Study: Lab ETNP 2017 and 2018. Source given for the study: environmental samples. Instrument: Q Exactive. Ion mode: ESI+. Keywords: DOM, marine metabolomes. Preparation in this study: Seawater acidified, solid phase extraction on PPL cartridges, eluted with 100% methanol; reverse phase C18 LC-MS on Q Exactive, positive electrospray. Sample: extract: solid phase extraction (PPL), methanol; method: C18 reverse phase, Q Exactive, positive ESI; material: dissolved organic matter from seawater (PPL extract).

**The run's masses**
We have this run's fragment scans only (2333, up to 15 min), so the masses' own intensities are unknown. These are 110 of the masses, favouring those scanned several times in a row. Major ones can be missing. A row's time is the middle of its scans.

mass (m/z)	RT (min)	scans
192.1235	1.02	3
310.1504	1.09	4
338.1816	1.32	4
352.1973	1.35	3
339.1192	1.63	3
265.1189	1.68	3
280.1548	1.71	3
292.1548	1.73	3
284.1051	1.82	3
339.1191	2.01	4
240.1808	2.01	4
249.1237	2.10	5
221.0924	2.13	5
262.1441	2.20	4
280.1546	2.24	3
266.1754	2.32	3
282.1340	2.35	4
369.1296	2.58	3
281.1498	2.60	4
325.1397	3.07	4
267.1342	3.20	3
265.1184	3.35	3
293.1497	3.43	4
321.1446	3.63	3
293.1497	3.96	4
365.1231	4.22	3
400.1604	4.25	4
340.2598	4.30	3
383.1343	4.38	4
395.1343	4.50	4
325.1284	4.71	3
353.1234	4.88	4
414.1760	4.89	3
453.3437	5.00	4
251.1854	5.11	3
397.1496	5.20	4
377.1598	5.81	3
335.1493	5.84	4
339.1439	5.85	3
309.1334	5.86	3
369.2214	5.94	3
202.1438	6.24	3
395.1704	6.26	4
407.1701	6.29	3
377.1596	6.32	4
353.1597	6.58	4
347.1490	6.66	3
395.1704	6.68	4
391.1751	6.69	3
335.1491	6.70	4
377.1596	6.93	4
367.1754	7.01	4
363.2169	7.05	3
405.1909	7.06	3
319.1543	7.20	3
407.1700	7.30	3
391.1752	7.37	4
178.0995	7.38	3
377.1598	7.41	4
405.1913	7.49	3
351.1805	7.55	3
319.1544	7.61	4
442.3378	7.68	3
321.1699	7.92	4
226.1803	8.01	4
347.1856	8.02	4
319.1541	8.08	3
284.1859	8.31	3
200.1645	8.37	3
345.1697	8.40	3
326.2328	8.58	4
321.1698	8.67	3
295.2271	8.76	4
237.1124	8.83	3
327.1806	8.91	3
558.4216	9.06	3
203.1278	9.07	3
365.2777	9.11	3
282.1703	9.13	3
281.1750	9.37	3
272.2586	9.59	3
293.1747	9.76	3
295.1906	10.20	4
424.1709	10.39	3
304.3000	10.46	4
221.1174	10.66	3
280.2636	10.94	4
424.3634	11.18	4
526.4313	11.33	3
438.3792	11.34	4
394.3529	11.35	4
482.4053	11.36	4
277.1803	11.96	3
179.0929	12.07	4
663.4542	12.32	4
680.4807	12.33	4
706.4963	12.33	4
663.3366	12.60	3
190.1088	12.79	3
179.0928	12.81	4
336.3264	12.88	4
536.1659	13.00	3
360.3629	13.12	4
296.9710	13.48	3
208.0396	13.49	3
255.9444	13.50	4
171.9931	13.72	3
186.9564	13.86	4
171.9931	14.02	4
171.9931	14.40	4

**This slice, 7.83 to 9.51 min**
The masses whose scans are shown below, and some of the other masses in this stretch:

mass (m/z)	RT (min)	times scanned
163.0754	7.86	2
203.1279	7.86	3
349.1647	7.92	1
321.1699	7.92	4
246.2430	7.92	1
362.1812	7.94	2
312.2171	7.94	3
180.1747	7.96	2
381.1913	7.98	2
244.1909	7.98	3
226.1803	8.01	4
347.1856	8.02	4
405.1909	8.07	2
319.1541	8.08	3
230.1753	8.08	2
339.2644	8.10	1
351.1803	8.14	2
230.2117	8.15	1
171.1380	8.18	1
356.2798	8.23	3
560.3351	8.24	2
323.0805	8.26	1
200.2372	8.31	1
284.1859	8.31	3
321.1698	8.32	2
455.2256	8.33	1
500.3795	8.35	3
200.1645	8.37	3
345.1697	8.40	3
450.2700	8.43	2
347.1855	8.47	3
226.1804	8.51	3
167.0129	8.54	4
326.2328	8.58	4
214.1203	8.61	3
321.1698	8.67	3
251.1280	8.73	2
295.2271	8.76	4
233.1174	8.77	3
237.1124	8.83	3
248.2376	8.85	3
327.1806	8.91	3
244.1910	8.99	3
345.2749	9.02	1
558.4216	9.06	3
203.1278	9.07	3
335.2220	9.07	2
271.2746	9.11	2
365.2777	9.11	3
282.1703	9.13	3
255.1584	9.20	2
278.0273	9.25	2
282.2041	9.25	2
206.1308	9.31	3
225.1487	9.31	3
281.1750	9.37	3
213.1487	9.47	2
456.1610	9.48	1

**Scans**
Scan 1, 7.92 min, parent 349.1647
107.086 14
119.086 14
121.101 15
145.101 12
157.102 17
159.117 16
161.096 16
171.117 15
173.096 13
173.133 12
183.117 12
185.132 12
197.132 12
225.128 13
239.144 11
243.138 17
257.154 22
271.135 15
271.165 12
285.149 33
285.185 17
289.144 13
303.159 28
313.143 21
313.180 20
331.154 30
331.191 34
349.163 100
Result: Likely formula C19H24O6 ([M+H]+, ion C19H25O6+). (p = 0.87).
Fragment ions: 107.086 = C8H11+; 119.086 = C9H11+; 121.101 = C9H13+; 145.101 = C11H13+; 157.102 = C12H13+; 159.117 = C12H15+; 161.096 = C11H13O+; 171.117 = C13H15+; 173.096 = C12H13O+; 173.133 = C13H17+; 183.117 = C14H15+; 185.132 = C14H17+; 197.132 = C15H17+; 225.128 = C16H17O+; 239.144 = C17H19O+; 243.138 = C16H19O2+; 257.154 = C17H21O2+ (loss of C2H4O4); 285.149 = C18H21O3+ (loss of CH2O2 + H2O); 289.144 = C17H21O4+ (loss of C2H4O2); 303.159 = C18H23O4+ (loss of CH2O2); 313.143 = C19H21O4+ (loss of 2 H2O); 331.154 = C19H23O5+ (loss of H2O); 349.163 = C19H25O6+ precursor

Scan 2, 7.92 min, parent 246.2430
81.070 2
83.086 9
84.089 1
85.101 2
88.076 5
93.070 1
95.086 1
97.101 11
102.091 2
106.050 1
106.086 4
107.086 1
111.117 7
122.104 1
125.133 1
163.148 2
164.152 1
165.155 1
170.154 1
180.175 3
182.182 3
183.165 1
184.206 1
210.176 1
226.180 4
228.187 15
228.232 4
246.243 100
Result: The ion is C14H32NO2+. This scan alone may not settle the call. (p = 0.93).
Fragment ions: 81.070 = C6H9+; 83.086 = C6H11+; 85.101 = C6H13+; 93.070 = C7H9+; 95.086 = C7H11+; 97.101 = C7H13+; 107.086 = C8H11+; 111.117 = C8H15+; 125.133 = C9H17+; 180.175 = C12H22N+; 184.206 = C12H26N+ (loss of C2H6O2); 228.232 = C14H30NO+ (loss of H2O); 246.243 = C14H32NO2+ precursor

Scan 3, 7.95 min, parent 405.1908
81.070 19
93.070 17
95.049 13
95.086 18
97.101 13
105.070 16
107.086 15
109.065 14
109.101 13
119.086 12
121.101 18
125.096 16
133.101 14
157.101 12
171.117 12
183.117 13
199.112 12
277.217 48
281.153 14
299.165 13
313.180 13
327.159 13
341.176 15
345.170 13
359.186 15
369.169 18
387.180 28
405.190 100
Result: The ion is C22H29O7+. (p = 1.00).
Fragment ions: 81.070 = C6H9+; 93.070 = C7H9+; 95.049 = C6H7O+; 95.086 = C7H11+; 97.101 = C7H13+; 105.070 = C8H9+; 107.086 = C8H11+; 109.065 = C7H9O+; 109.101 = C8H13+; 119.086 = C9H11+; 121.101 = C9H13+; 125.096 = C8H13O+; 133.101 = C10H13+; 157.101 = C12H13+; 171.117 = C13H15+; 183.117 = C14H15+; 199.112 = C14H15O+; 281.153 = C19H21O2+; 299.165 = C19H23O3+; 313.180 = C20H25O3+ (loss of C2H4O4); 327.159 = C20H23O4+ (loss of C2H6O3); 341.176 = C21H25O4+ (loss of CH2O2 + H2O); 345.170 = C20H25O5+ (loss of C2H4O2); 359.186 = C21H27O5+ (loss of CH2O2); 369.169 = C22H25O5+ (loss of 2 H2O); 387.180 = C22H27O6+ (loss of H2O); 405.190 = C22H29O7+ precursor

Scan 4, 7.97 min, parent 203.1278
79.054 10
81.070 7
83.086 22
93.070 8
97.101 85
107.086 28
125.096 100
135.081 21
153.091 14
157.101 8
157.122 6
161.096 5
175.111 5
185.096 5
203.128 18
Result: Tentatively COC(=O)CCCCCCCC(=O)O or a related isomer (C10H18O4, [M+H]+). (p = 0.51).
Fragment ions: 79.054 = C6H7+; 81.070 = C6H9+; 83.086 = C6H11+; 93.070 = C7H9+; 97.101 = C7H13+; 107.086 = C8H11+; 125.096 = C8H13O+ (loss of C2H6O3); 135.081 = C9H11O+; 153.091 = C9H13O2+; 157.122 = C9H17O2+ (loss of CH2O2); 203.128 = C10H19O4+ precursor
Ranked candidates for C10H18O4 [M+H]+: COC(=O)CCCCCCCC(=O)O 0.38; Sebacic acid, O=C(O)CCCCCCCCC(=O)O 0.09; something else 0.53

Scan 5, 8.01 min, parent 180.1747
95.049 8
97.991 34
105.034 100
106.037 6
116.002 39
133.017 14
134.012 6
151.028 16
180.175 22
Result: Best ion formula, uncertain: C12H22N+. This scan alone may not settle the call. Much of the strong signal is not assigned to this ion.

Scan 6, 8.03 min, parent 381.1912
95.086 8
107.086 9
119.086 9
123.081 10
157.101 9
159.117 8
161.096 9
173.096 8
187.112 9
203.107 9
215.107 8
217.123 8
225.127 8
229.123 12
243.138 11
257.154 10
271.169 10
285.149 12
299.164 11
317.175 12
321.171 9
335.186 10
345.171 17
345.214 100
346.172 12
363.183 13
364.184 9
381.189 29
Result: Likely formula C20H28O7 ([M+H]+, ion C20H29O7+).

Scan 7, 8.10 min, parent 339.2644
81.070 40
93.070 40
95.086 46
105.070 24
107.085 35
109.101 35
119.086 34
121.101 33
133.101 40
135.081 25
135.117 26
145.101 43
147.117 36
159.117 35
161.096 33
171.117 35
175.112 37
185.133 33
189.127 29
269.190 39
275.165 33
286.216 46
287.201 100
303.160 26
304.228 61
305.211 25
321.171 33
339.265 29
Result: Mass differences fit H2O + NH3 to 304.228. Ranked ion formulas (unconfirmed): C19H35N2O3+, score 0.51. The first would be C19H34N2O3 as [M+H]+. If C19H35N2O3+: assigned product ions: 304.228 C19H30NO2+, 286.216 C19H28NO+, 185.133 C14H17+, 175.112 C12H15O+, 171.117 C13H15+, 161.096 C11H13O+, 159.117 C12H15+, 147.117 C11H15+, 145.101 C11H13+, 135.117 C10H15+, 135.081 C9H11O+, 133.101 C10H13+, 121.101 C9H13+, 119.086 C9H11+, 109.101 C8H13+, 107.085 C8H11+, 105.070 C8H9+, 95.086 C7H11+, 93.070 C7H9+, 81.070 C6H9+. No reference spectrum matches.

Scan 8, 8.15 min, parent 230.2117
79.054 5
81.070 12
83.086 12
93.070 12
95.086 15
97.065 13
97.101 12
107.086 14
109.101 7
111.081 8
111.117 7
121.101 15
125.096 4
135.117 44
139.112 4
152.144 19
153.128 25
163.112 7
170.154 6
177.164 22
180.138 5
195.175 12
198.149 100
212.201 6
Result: The ion is C13H28NO2+. (p = 1.00).
Fragment ions: 79.054 = C6H7+; 81.070 = C6H9+; 83.086 = C6H11+; 93.070 = C7H9+; 95.086 = C7H11+; 97.065 = C6H9O+; 97.101 = C7H13+; 107.086 = C8H11+; 109.101 = C8H13+; 111.081 = C7H11O+; 111.117 = C8H15+; 121.101 = C9H13+; 125.096 = C8H13O+; 135.117 = C10H15+; 152.144 = C10H18N+; 153.128 = C10H17O+; 170.154 = C10H20NO+ (loss of C3H8O); 177.164 = C13H21+ (loss of 2 H2O + NH3); 195.175 = C13H23O+ (loss of H2O + NH3); 212.201 = C13H26NO+ (loss of H2O)

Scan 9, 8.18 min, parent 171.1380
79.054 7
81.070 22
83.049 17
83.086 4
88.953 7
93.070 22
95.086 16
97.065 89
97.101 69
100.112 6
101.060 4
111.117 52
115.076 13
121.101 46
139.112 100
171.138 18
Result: The ion is C10H19O2+. (p = 1.00).
Fragment ions: 79.054 = C6H7+; 81.070 = C6H9+ (loss of C4H10O2); 83.049 = C5H7O+ (loss of C5H12O); 83.086 = C6H11+ (loss of C4H8O2); 93.070 = C7H9+; 95.086 = C7H11+ (loss of C3H8O2); 97.065 = C6H9O+ (loss of C4H10O); 97.101 = C7H13+ (loss of C3H6O2); 101.060 = C5H9O2+ (loss of C5H10); 111.117 = C8H15+ (loss of C2H4O2); 115.076 = C6H11O2+ (loss of C4H8); 121.101 = C9H13+; 139.112 = C9H15O+ (loss of CH4O); 171.138 = C10H19O2+ precursor

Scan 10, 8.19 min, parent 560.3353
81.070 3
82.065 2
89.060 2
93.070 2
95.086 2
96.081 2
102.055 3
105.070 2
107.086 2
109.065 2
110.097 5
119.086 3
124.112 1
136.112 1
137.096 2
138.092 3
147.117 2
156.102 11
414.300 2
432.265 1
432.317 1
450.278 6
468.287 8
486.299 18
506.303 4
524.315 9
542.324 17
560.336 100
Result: Mass differences fit H2O to 542.324, 2 H2O to 524.315, 3 H2O to 506.303. Ranked ion formulas (unconfirmed): C28H51NO8P+, score 0.86; C33H47NNaO5+, score 0.10. The first would be C28H50NO8P as [M+H]+. If C28H51NO8P+: assigned product ions: 542.324 C28H49NO7P+, 524.315 C28H47NO6P+, 506.303 C28H45NO5P+, 486.299 C25H45NO6P+, 468.287 C25H43NO5P+, 450.278 C25H41NO4P+, 156.102 C8H14NO2+, 147.117 C11H15+, 138.092 C8H12NO+, 137.096 C9H13O+, 136.112 C9H14N+, 124.112 C8H14N+, 119.086 C9H11+, 110.097 C7H12N+, 109.065 C7H9O+, 107.086 C8H11+, 105.070 C8H9+, 102.055 C4H8NO2+, 96.081 C6H10N+, 95.086 C7H11+, 93.070 C7H9+, 82.065 C5H8N+, 81.070 C6H9+. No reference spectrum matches.

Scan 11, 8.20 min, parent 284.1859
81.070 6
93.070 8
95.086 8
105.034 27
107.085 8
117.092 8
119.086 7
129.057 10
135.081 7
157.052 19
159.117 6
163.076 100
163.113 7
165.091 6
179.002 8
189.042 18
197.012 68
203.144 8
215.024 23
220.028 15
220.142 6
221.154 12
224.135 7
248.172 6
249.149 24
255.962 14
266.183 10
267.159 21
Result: Likely formula C15H22O4 ([M+NH4]+, ion C15H26NO4+).

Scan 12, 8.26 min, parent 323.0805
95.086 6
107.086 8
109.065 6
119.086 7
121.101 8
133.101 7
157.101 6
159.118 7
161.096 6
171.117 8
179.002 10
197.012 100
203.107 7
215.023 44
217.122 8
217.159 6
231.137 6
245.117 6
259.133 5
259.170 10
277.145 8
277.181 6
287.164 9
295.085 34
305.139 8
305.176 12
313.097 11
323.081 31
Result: Mass differences fit CO to 295.085. Fragments with one fitting formula: 171.117 C13H15+, 157.101 C12H13+, 133.101 C10H13+, 121.101 C9H13+, 119.086 C9H11+, 109.065 C7H9O+, 107.086 C8H11+, 95.086 C7H11+. No formula scored well. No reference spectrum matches.

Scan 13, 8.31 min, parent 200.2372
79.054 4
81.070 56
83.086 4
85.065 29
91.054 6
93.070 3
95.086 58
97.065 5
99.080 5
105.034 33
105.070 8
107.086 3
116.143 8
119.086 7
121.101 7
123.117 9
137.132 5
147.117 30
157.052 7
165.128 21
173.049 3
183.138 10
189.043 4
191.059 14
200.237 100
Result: Best ion formula, uncertain: C13H30N+.

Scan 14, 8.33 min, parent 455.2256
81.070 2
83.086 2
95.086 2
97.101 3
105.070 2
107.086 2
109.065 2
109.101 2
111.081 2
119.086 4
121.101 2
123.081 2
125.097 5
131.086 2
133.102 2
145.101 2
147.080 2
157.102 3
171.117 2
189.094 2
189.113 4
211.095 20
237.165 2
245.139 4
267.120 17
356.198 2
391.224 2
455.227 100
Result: Best ion formula, uncertain: C21H36NaO9+.
Fragment ions: 81.070 = C6H9+; 83.086 = C6H11+; 95.086 = C7H11+; 97.101 = C7H13+; 105.070 = C8H9+; 107.086 = C8H11+; 109.065 = C7H9O+; 109.101 = C8H13+; 111.081 = C7H11O+; 119.086 = C9H11+; 121.101 = C9H13+; 123.081 = C8H11O+; 125.097 = C8H13O+; 131.086 = C10H11+; 133.102 = C10H13+; 145.101 = C11H13+; 147.080 = C10H11O+; 157.102 = C12H13+; 171.117 = C13H15+; 189.113 = C9H17O4+; 211.095 = C9H16NaO4+; 237.165 = C18H21+; 245.139 = C12H21O5+; 267.120 = C12H20NaO5+; 455.227 = C21H36NaO9+ precursor

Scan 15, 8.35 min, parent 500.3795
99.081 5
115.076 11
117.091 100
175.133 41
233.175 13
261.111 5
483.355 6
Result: [M+NH4]+ of C24H50O9, probably PPG (8), CC(O)COC(C)COC(C)COC(C)COC(C)COC(C)COC(C)COC(C)CO. (p = 0.77). Likely class: Organooxygen compounds.
Fragment ions: 99.081 = C6H11O+; 115.076 = C6H11O2+; 117.091 = C6H13O2+; 175.133 = C9H19O3+; 233.175 = C12H25O4+
Ranked candidates for C24H50O9 [M+NH4]+: PPG (8), CC(O)COC(C)COC(C)COC(C)COC(C)COC(C)COC(C)COC(C)CO 0.77; OCCCOCCCOCCCOCCCOCCCOCCCOCCCOCCCO 0.05; CC(O)COC(C)COC(C)COC(C)COCC(C)OCC(C)OCC(C)OCC(C)O 0.04; something else 0.14

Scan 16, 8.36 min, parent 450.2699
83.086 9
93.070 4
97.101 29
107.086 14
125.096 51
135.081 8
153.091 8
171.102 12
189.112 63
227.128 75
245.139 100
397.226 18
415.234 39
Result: Best ion formula, uncertain: C21H40NO9+.
Fragment ions: 83.086 = C6H11+; 93.070 = C7H9+; 97.101 = C7H13+; 107.086 = C8H11+; 125.096 = C8H13O+; 135.081 = C9H11O+; 153.091 = C9H13O2+; 171.102 = C9H15O3+; 189.112 = C9H17O4+; 227.128 = C12H19O4+; 245.139 = C12H21O5+; 415.234 = C21H35O8+ (loss of H2O + NH3)

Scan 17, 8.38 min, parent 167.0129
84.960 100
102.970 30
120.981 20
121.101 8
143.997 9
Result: Reads as inorganic or metal-containing ion. (p = 0.80)

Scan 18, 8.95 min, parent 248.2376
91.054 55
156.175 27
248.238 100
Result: Tentatively Benzyl-dimethyl-octylammonium, CCCCCCCC[N+](C)(C)Cc1ccccc1 (C17H30N, [M]+). (p = 0.64).
Fragment ions: 91.054 = C7H7+; 156.175 = C10H22N+ (loss of C7H8); 248.238 = C17H30N+ precursor
Ranked candidates for C17H30N [M]+: Benzyl-dimethyl-octylammonium, CCCCCCCC[N+](C)(C)Cc1ccccc1 0.64; something else 0.36

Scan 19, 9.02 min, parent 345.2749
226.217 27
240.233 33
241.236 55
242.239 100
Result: Best ion formula, uncertain: C18H37N2O4+. Another ion of the same compound would help confirm this.

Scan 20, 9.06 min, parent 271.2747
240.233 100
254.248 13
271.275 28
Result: Tentatively N-[3-(methylamino)propyl]dodecanamide, CCCCCCCCCCCC(=O)NCCCNC or a related isomer (C16H34N2O, [M+H]+). (p = 0.67).
Fragment ions: 240.233 = C15H30NO+ (loss of CH5N); 254.248 = C16H32NO+ (loss of NH3); 271.275 = C16H35N2O+ precursor

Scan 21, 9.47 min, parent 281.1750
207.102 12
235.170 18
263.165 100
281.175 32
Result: Likely formula C16H24O4 ([M+H]+, ion C16H25O4+). (p = 0.93).
Fragment ions: 207.102 = C12H15O3+ (loss of C4H10O); 235.170 = C15H23O2+ (loss of CH2O2); 263.165 = C16H23O3+ (loss of H2O); 281.175 = C16H25O4+ precursor

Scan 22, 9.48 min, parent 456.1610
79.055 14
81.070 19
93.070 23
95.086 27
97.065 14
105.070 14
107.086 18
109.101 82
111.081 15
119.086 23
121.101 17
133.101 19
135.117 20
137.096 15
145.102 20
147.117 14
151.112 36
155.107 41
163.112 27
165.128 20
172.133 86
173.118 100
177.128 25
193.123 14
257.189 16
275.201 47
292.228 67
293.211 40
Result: Fragments with one fitting formula: 173.118 C9H17O3+, 172.133 C9H18NO2+, 165.128 C11H17O+, 163.112 C11H15O+, 155.107 C9H15O2+, 151.112 C10H15O+, 147.117 C11H15+, 137.096 C9H13O+, 135.117 C10H15+, 133.101 C10H13+, 121.101 C9H13+, 119.086 C9H11+, 111.081 C7H11O+, 109.101 C8H13+, 107.086 C8H11+, 105.070 C8H9+, 97.065 C6H9O+, 95.086 C7H11+, 93.070 C7H9+, 81.070 C6H9+, 79.055 C6H7+. No formula scored well. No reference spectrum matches.

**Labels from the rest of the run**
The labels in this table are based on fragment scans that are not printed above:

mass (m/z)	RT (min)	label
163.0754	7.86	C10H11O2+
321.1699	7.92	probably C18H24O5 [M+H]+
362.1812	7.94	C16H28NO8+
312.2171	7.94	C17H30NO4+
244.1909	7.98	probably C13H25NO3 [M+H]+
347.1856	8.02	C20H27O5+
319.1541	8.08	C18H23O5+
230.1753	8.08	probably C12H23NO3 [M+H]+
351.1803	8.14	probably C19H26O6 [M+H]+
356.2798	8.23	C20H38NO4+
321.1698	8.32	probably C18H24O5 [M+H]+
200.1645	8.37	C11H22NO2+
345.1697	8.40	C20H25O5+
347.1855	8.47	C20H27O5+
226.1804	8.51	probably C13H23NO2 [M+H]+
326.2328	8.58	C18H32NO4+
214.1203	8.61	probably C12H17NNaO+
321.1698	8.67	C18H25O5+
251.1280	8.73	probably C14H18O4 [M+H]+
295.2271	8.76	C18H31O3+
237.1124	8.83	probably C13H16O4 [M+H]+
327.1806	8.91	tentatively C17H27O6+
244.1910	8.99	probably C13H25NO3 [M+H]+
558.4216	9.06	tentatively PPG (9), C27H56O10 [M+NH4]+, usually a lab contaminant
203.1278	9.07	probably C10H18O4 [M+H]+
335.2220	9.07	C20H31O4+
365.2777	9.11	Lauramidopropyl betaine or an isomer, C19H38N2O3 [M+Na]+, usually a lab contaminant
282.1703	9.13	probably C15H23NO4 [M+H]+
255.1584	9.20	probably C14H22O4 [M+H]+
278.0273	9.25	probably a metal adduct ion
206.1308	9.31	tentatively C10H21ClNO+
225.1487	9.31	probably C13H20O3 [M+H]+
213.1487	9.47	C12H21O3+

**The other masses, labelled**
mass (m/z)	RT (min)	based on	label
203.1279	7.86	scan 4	tentatively COC(=O)CCCCCCCC(=O)O or an isomer, C10H18O4 [M+H]+
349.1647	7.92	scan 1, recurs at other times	probably C19H24O6 [M+H]+ (perhaps background, or a peak's tail)
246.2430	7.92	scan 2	probably C14H32NO2+
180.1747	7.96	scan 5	tentatively C12H22N+ (the spectrum may be mixed)
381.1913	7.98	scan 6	probably C20H28O7 [M+H]+
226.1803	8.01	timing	probably [M+H-H2O]+ of the molecule that gives 244.1909 (C13H25NO3)
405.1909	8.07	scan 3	C22H29O7+
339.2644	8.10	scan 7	unknown
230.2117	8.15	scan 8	C13H28NO2+
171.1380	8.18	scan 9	C10H19O2+
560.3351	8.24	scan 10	unknown
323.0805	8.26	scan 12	unknown
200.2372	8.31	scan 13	tentatively C13H30N+
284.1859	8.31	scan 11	probably C15H22O4 [M+NH4]+
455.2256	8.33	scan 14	tentatively C21H36NaO9+
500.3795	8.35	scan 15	likely PPG (8), C24H50O9 [M+NH4]+, usually a lab contaminant
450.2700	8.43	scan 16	tentatively C21H40NO9+
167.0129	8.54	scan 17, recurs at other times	probably an inorganic or metal-containing ion (perhaps background, or a peak's tail)
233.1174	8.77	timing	probably [M+H-H2O]+ of the molecule that gives 251.1280 (C14H18O4)
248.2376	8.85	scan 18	tentatively Benzyl-dimethyl-octylammonium, C17H30N [M]+, usually a lab contaminant
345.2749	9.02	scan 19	tentatively C18H37N2O4+
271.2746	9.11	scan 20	tentatively N-[3-(methylamino)propyl]dodecanamide or an isomer, C16H34N2O [M+H]+, usually a lab contaminant
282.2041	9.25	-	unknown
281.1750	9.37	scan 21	probably C16H24O4 [M+H]+
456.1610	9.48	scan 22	unknown

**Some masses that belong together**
- At 7.98 min, 2 masses probably come from one molecule, C13H25NO3: 244.1909 [M+H]+ and 226.1803 [M+H-H2O]+.
- At 8.73 min, 2 masses probably come from one molecule, C14H18O4: 251.1280 [M+H]+ and 233.1174 [M+H-H2O]+.